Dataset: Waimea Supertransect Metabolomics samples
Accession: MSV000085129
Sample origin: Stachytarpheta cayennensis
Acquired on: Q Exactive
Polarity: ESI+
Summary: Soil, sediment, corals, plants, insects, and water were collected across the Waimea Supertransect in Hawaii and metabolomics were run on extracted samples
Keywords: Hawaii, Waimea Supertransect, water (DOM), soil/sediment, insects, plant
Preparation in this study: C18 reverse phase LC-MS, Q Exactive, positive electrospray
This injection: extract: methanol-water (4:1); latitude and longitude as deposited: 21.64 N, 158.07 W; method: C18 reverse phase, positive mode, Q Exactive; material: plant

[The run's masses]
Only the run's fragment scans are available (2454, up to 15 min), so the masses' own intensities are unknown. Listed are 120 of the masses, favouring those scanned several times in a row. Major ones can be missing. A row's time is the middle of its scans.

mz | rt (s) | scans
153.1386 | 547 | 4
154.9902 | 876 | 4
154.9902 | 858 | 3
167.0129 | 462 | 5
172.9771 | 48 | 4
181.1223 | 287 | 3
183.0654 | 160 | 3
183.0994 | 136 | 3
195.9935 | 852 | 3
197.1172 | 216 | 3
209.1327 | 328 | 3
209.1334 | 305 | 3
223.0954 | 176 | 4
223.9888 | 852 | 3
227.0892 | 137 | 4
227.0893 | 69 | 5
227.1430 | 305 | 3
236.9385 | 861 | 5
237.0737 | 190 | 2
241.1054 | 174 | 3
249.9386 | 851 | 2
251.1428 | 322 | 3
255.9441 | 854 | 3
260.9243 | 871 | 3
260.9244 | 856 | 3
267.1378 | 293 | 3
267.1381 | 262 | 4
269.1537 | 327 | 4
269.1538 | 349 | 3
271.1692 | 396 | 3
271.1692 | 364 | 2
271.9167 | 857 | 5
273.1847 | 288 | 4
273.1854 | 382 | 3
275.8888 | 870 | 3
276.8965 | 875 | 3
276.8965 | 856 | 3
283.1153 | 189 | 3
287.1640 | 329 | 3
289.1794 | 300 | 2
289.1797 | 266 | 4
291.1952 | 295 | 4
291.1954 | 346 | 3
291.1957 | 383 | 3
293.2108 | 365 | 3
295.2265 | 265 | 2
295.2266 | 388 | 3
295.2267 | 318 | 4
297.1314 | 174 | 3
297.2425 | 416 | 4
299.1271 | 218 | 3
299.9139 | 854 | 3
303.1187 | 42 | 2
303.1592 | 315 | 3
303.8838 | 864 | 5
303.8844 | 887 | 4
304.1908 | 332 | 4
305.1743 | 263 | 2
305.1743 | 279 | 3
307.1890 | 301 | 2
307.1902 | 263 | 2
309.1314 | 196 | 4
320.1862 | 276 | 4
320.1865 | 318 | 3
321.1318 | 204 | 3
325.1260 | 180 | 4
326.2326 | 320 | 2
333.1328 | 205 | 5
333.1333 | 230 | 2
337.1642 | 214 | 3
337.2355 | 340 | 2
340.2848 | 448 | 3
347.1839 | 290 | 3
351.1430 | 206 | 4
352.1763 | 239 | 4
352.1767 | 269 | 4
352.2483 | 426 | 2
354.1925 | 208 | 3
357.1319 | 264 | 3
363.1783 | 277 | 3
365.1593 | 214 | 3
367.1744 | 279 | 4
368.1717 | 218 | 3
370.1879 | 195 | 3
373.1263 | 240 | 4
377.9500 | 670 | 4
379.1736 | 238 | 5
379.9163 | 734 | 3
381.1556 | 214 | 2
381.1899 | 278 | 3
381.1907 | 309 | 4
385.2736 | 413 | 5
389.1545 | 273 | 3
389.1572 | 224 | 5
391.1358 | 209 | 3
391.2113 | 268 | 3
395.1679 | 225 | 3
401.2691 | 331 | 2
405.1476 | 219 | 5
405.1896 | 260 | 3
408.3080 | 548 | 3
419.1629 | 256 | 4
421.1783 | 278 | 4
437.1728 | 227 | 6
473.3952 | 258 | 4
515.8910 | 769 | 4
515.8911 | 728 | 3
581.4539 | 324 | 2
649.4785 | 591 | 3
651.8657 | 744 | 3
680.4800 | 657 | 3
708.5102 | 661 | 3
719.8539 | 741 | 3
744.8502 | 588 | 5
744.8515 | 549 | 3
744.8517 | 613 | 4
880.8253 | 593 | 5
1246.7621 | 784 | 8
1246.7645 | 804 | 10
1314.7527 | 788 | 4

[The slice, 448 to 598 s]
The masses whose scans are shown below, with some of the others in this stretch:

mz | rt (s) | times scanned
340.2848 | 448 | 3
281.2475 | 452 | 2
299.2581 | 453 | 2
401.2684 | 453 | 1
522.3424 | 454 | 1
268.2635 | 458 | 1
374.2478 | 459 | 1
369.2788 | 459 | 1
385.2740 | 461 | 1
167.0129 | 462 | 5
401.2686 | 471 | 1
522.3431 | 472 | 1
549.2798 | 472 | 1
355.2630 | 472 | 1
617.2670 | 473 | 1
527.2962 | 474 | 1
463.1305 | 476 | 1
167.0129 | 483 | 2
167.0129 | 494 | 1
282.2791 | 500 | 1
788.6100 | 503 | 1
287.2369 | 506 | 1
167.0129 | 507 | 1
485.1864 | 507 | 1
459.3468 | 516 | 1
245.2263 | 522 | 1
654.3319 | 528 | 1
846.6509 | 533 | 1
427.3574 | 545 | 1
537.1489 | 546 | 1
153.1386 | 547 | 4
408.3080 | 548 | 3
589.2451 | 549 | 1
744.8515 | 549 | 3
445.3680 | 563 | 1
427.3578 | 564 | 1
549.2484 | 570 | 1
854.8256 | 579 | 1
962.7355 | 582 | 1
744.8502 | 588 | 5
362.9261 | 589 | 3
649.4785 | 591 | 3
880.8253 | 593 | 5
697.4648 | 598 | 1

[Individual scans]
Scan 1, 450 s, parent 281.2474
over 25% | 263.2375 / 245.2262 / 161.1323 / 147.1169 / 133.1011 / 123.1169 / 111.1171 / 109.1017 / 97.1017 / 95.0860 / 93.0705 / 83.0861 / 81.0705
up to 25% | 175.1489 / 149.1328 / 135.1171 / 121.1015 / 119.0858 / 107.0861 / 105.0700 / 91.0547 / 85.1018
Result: Ion formula C18H33O2+; adduct and structure open. Estimated probability 1.00. Class: Fatty Acyls.
Peaks: 81.0705 C6H9+; 83.0861 C6H11+; 85.1018 C6H13+; 91.0547 C7H7+; 93.0705 C7H9+; 95.0860 C7H11+; 97.1017 C7H13+; 105.0700 C8H9+; 107.0861 C8H11+; 109.1017 C8H13+; 111.1171 C8H15+; 119.0858 C9H11+; 121.1015 C9H13+; 123.1169 C9H15+; 133.1011 C10H13+; 135.1171 C10H15+; 147.1169 C11H15+; 149.1328 C11H17+; 245.2262 C18H29+; 263.2375 C18H31O+

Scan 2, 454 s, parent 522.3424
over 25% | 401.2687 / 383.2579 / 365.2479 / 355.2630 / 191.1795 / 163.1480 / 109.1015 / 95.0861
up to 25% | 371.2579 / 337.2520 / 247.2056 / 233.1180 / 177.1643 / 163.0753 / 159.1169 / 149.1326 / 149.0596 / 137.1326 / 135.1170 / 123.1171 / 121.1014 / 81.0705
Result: Ion C29H48NO7+, likely [M+NH4]+ of C29H44O7; structure open. Estimated probability 0.98. Class: Prenol lipids.
Peaks: 81.0705 C6H9+; 95.0861 C7H11+; 109.1015 C8H13+; 121.1014 C9H13+; 123.1171 C9H15+; 135.1170 C10H15+; 137.1326 C10H17+; 149.0596 C9H9O2+; 149.1326 C11H17+; 159.1169 C12H15+; 163.0753 C10H11O2+; 163.1480 C12H19+; 177.1643 C13H21+; 191.1795 C14H23+; 233.1180 C14H17O3+; 247.2056 C17H27O+; 355.2630 C24H35O2+; 371.2579 C24H35O3+; 401.2687 C25H37O4+

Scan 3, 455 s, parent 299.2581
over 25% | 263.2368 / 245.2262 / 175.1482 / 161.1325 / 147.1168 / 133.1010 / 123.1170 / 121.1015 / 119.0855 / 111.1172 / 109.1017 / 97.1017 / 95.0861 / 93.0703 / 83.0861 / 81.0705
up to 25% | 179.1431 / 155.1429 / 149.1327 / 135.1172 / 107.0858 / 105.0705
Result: Ion formula C18H35O3+; adduct and structure open. Estimated probability 1.00.
Peaks: 81.0705 C6H9+; 83.0861 C6H11+; 93.0703 C7H9+; 95.0861 C7H11+; 97.1017 C7H13+; 105.0705 C8H9+; 107.0858 C8H11+; 109.1017 C8H13+; 111.1172 C8H15+; 119.0855 C9H11+; 121.1015 C9H13+; 123.1170 C9H15+; 133.1010 C10H13+; 135.1172 C10H15+; 147.1168 C11H15+; 149.1327 C11H17+; 155.1429 C10H19O+; 161.1325 C12H17+; 245.2262 C18H29+; 263.2368 C18H31O+

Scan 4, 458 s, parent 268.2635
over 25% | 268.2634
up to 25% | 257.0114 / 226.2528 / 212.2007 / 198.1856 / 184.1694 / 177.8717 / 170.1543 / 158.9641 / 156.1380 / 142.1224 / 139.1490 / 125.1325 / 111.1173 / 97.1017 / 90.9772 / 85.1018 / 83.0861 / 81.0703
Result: Ion C17H34NO+, likely [M+H]+ of C17H33NO; structure open. Estimated probability 0.82.
Peaks: 83.0861 C6H11+; 85.1018 C6H13+; 97.1017 C7H13+; 111.1173 C8H15+; 125.1325 C9H17+; 142.1224 C8H16NO+; 156.1380 C9H18NO+; 170.1543 C10H20NO+; 184.1694 C11H22NO+; 198.1856 C12H24NO+; 212.2007 C13H26NO+; 226.2528 C15H32N+; 268.2634 C17H34NO+ (precursor)

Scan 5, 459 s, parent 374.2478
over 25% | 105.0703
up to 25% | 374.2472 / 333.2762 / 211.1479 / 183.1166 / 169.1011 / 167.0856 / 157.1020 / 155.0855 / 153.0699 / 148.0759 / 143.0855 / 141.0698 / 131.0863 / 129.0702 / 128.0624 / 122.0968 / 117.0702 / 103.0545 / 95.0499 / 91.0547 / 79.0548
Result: Ion formula C26H32NO+; adduct and structure open. Estimated probability 0.98.
Peaks: 79.0548 C6H7+; 91.0547 C7H7+; 105.0703 C8H9+; 117.0702 C9H9+; 122.0968 C8H12N+; 129.0702 C10H9+; 141.0698 C11H9+; 143.0855 C11H11+; 155.0855 C12H11+; 169.1011 C13H13+; 211.1479 C16H19+; 374.2472 C26H32NO+ (precursor)

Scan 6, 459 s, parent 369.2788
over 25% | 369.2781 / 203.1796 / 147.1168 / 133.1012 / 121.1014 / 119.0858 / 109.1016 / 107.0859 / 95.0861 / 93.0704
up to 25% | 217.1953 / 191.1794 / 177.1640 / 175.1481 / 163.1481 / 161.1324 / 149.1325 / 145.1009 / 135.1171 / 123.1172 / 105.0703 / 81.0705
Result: Ion formula C25H37O2+; adduct and structure open. Estimated probability 1.00. Class: Prenol lipids.
Peaks: 81.0705 C6H9+; 93.0704 C7H9+; 95.0861 C7H11+; 105.0703 C8H9+; 107.0859 C8H11+; 109.1016 C8H13+; 119.0858 C9H11+; 121.1014 C9H13+; 123.1172 C9H15+; 133.1012 C10H13+; 135.1171 C10H15+; 145.1009 C11H13+; 147.1168 C11H15+; 149.1325 C11H17+; 161.1324 C12H17+; 163.1481 C12H19+; 175.1481 C13H19+; 177.1640 C13H21+; 191.1794 C14H23+; 203.1796 C15H23+; 217.1953 C16H25+; 369.2781 C25H37O2+ (precursor)

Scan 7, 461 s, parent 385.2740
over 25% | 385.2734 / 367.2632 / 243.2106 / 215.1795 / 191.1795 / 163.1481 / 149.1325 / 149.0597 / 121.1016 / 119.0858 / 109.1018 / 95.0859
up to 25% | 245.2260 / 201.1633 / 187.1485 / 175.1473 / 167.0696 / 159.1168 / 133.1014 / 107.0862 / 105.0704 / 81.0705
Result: Ion formula C25H37O3+; adduct and structure open. Estimated probability 1.00.
Peaks: 81.0705 C6H9+; 95.0859 C7H11+; 105.0704 C8H9+; 107.0862 C8H11+; 109.1018 C8H13+; 119.0858 C9H11+; 121.1016 C9H13+; 133.1014 C10H13+; 149.0597 C9H9O2+; 149.1325 C11H17+; 159.1168 C12H15+; 163.1481 C12H19+; 187.1485 C14H19+; 191.1795 C14H23+; 201.1633 C15H21+; 215.1795 C16H23+; 243.2106 C18H27+; 245.2260 C18H29+; 367.2632 C25H35O2+; 385.2734 C25H37O3+ (precursor)

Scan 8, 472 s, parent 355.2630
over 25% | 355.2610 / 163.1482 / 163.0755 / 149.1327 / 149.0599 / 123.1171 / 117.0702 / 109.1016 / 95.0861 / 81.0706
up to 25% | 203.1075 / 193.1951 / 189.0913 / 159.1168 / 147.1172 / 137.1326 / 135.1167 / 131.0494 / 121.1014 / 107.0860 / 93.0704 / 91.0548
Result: Ion formula C24H35O2+; adduct and structure open. Estimated probability 0.99.
Peaks: 81.0706 C6H9+; 91.0548 C7H7+; 93.0704 C7H9+; 95.0861 C7H11+; 107.0860 C8H11+; 109.1016 C8H13+; 117.0702 C9H9+; 121.1014 C9H13+; 123.1171 C9H15+; 131.0494 C9H7O+; 135.1167 C10H15+; 137.1326 C10H17+; 147.1172 C11H15+; 149.0599 C9H9O2+; 149.1327 C11H17+; 159.1168 C12H15+; 163.0755 C10H11O2+; 163.1482 C12H19+; 189.0913 C12H13O2+; 193.1951 C14H25+; 203.1075 C13H15O2+; 355.2610 C24H35O2+ (precursor)

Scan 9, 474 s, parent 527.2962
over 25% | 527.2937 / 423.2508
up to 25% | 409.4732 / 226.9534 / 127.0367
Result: Best ion formula, uncertain: C29H44NaO7+. A better scan would help confirm this. Estimated probability 0.73.
Peaks: 127.0367 C4H8NaO3+; 423.2508 C25H36NaO4+; 527.2937 C29H44NaO7+ (precursor)
Structure candidates for C29H44O7 [M+Na]+, most likely first: CC(O)CC(=O)OCC12CCC3C4(C)CCCC(C)(C)C4CCC3(C)C1CC(C1=CC(=O)OC1O)O2 (27%); CC(=O)OCCOC1CC2C3CC=C4CC(OC(C)=O)CCC4(C)C3CCC2(C)C1C(C)OC(C)=O (6%); CC(O)CC(=O)OCC1(O)CCC2C3(C)CCCC(C)(C)C3CCC2(C)C1C=CC1=CC(=O)OC1O (5%); none of these (62%)

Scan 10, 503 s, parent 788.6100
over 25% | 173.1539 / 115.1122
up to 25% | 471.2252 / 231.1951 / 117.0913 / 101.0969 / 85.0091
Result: Ion C40H86NO13+, likely [M+NH4]+ of C40H82O13; structure open. Estimated probability 0.87. Class: Organooxygen compounds.
Peaks: 101.0969 C6H13O+; 115.1122 C7H15O+; 117.0913 C6H13O2+; 173.1539 C10H21O2+; 231.1951 C13H27O3+
Structure candidates for C40H82O13 [M+NH4]+, most likely first: CCCCOCC(C)OCC(C)OCC(C)OCC(C)OCC(C)OCC(C)OCC(C)OCC(C)OCC(C)OCC(C)OCC(C)OCC(C)O (49%); CCCCOC(C)COC(C)COC(C)COC(C)COC(C)COC(C)COC(C)COC(C)COC(C)COC(C)COC(C)COC(C)CO (15%); none of these (36%)

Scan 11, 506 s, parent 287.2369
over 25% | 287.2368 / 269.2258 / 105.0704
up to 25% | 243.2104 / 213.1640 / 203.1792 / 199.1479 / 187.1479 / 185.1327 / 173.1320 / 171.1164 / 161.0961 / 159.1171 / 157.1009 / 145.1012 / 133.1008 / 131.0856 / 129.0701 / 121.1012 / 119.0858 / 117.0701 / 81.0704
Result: Ion formula C20H31O+; adduct and structure open. Estimated probability 1.00.
Peaks: 81.0704 C6H9+; 105.0704 C8H9+; 117.0701 C9H9+; 119.0858 C9H11+; 121.1012 C9H13+; 129.0701 C10H9+; 131.0856 C10H11+; 133.1008 C10H13+; 145.1012 C11H13+; 157.1009 C12H13+; 159.1171 C12H15+; 161.0961 C11H13O+; 171.1164 C13H15+; 173.1320 C13H17+; 185.1327 C14H17+; 187.1479 C14H19+; 199.1479 C15H19+; 203.1792 C15H23+; 213.1640 C16H21+; 243.2104 C18H27+; 269.2258 C20H29+; 287.2368 C20H31O+ (precursor)

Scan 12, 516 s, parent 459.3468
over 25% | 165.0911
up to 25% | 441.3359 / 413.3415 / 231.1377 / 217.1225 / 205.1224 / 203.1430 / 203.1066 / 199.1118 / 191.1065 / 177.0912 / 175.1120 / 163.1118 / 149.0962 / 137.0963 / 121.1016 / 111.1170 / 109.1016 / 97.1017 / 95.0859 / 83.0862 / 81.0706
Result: Ion formula C29H47O4+; adduct and structure open. Estimated probability 1.00. Class: Prenol lipids.
Peaks: 81.0706 C6H9+; 83.0862 C6H11+; 95.0859 C7H11+; 97.1017 C7H13+; 121.1016 C9H13+; 149.0962 C10H13O+; 163.1118 C11H15O+; 165.0911 C10H13O2+; 175.1120 C12H15O+; 177.0912 C11H13O2+; 191.1065 C12H15O2+; 203.1066 C13H15O2+; 205.1224 C13H17O2+; 231.1377 C15H19O2+; 413.3415 C28H45O2+; 441.3359 C29H45O3+

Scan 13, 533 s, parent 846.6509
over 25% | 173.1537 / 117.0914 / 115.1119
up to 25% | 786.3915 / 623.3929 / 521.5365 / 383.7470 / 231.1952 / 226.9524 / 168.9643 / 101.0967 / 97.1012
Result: Ion C43H92NO14+, likely [M+NH4]+ of C43H88O14; structure open. Estimated probability 0.82. Class: Organooxygen compounds.
Peaks: 97.1012 C7H13+; 101.0967 C6H13O+; 115.1119 C7H15O+; 117.0914 C6H13O2+; 173.1537 C10H21O2+; 231.1952 C13H27O3+
Structure candidates for C43H88O14 [M+NH4]+, most likely first: CCCCOCC(C)OCC(C)OCC(C)OCC(C)OCC(C)OCC(C)OCC(C)OCC(C)OCC(C)OCC(C)OCC(C)OCC(C)OCC(C)O (in silico) (17%); CCCCOC(C)COC(C)COC(C)COC(C)COC(C)COC(C)COC(C)COC(C)COC(C)COC(C)COC(C)COC(C)COC(C)CO (9%); none of these (74%)

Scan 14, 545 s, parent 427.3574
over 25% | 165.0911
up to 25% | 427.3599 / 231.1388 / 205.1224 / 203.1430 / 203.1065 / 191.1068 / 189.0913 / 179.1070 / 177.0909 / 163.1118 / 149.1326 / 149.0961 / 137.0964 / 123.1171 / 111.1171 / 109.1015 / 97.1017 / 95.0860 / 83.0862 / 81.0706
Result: Ion formula C29H47O2+; adduct and structure open. Estimated probability 1.00. Class: Prenol lipids.
Peaks: 81.0706 C6H9+; 83.0862 C6H11+; 97.1017 C7H13+; 149.0961 C10H13O+; 165.0911 C10H13O2+; 191.1068 C12H15O2+; 203.1065 C13H15O2+; 205.1224 C13H17O2+; 427.3599 C29H47O2+ (precursor)

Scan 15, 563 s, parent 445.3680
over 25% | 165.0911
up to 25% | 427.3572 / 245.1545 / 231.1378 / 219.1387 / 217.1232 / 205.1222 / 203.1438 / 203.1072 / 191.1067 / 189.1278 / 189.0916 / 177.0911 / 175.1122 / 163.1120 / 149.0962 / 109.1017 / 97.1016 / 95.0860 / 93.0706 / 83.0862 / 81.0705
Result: Ion formula C29H49O3+; adduct and structure open. Estimated probability 1.00. Class: Prenol lipids.
Peaks: 81.0705 C6H9+; 83.0862 C6H11+; 95.0860 C7H11+; 97.1016 C7H13+; 109.1017 C8H13+; 149.0962 C10H13O+; 163.1120 C11H15O+; 165.0911 C10H13O2+; 175.1122 C12H15O+; 177.0911 C11H13O2+; 189.1278 C13H17O+; 191.1067 C12H15O2+; 203.1072 C13H15O2+; 203.1438 C14H19O+; 205.1222 C13H17O2+; 219.1387 C14H19O2+; 231.1378 C15H19O2+; 427.3572 C29H47O2+

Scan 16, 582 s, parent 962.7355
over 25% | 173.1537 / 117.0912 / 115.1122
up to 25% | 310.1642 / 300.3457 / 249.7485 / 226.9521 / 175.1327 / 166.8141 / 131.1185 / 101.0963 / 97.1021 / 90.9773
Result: Best ion formula, uncertain: C49H104NO16+. Estimated probability 0.50.
Peaks: 97.1021 C7H13+; 101.0963 C6H13O+; 115.1122 C7H15O+; 117.0912 C6H13O2+; 173.1537 C10H21O2+; 175.1327 C9H19O3+; 310.1642 C16H24NO5+
Structure candidates for C49H100O16 [M+NH4]+, most likely first: CCCCOCC(C)OCC(C)OCC(C)OCC(C)OCC(C)OCC(C)OCC(C)OCC(C)OCC(C)OCC(C)OCC(C)OCC(C)OCC(C)OCC(C)OCC(C)O (in silico) (13%); none of these (87%)

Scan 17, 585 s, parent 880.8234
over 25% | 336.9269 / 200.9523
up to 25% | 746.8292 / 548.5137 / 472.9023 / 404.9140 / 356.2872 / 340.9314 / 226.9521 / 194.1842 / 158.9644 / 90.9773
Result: Probably not a sample metabolite as such: salt cluster ion, C11H13N2O26Na11K+. Estimated probability 0.63.

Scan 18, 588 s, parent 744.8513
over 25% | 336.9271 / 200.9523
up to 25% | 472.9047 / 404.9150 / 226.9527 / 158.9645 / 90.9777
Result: Probably not a sample metabolite as such: salt cluster ion, C8H13O22PNa11+. Estimated probability 0.62.

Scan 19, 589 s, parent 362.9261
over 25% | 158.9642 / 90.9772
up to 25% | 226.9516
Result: Likely salt cluster ion. Estimated probability 0.94.

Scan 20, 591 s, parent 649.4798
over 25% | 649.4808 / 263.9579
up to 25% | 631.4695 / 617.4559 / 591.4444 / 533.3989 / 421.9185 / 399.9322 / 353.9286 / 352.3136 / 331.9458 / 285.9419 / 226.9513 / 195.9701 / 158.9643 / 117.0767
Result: Losses from the precursor: H2O to 631.4695, CH4O to 617.4559.

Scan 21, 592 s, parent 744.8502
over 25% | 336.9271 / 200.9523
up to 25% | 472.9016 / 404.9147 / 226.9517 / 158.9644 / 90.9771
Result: Probably not a sample metabolite as such: salt cluster ion, C8H13O22PNa11+. Estimated probability 0.62.

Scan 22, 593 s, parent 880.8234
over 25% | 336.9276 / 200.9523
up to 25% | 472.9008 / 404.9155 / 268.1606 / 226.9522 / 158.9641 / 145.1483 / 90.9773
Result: Probably not a sample metabolite as such: salt cluster ion, C11H13N2O26Na11K+. Estimated probability 0.63.

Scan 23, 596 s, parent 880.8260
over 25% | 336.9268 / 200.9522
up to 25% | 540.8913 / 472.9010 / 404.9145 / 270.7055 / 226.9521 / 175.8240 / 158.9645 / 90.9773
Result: Probably not a sample metabolite as such: salt cluster ion, C11H13N2O26Na11K+. Estimated probability 0.63.

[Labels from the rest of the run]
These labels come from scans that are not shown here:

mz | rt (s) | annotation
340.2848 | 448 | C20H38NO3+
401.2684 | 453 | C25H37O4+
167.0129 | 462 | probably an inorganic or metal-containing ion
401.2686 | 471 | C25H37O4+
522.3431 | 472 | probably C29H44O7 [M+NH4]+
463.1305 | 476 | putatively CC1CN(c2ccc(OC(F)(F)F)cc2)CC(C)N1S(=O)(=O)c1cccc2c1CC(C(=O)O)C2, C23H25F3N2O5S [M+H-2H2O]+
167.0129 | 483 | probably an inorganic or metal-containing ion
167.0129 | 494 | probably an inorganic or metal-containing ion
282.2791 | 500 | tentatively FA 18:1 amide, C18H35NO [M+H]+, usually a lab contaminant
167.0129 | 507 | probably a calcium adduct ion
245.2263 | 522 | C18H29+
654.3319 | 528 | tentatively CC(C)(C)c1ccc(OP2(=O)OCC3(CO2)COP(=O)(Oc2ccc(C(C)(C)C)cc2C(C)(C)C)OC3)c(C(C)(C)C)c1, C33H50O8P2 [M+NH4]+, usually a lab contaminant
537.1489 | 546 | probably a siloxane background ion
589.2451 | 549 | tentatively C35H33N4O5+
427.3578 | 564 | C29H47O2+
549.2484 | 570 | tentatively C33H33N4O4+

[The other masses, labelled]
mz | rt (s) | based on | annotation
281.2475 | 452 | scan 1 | C18H33O2+
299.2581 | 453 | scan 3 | C18H35O3+
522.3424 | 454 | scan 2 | probably C29H44O7 [M+NH4]+
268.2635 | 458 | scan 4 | probably C17H33NO [M+H]+
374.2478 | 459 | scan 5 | C26H32NO+
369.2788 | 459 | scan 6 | C25H37O2+
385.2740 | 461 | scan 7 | C25H37O3+
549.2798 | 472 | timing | probably [M+2Na-H]+ of the molecule that gives 522.3431 (C29H44O7)
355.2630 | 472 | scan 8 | C24H35O2+
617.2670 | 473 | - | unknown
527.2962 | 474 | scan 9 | tentatively C29H44NaO7+
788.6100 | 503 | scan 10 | probably C40H82O13 [M+NH4]+
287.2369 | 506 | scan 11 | C20H31O+
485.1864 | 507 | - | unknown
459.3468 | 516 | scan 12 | C29H47O4+
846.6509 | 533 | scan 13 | probably C43H88O14 [M+NH4]+
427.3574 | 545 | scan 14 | C29H47O2+
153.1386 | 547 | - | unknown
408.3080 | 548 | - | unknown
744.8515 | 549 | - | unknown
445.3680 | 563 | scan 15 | C29H49O3+
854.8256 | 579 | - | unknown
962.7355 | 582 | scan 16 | tentatively C49H104NO16+
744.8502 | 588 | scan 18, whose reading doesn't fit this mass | unknown
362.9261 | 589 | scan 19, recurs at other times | probably a salt cluster ion (perhaps background, or a peak's tail)
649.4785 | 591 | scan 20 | unknown
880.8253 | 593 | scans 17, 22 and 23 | probably a salt cluster ion
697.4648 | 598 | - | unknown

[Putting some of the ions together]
- At 472 s, 2 masses probably come from one molecule, C29H44O7: 522.3431 [M+NH4]+ and 549.2798 [M+2Na-H]+.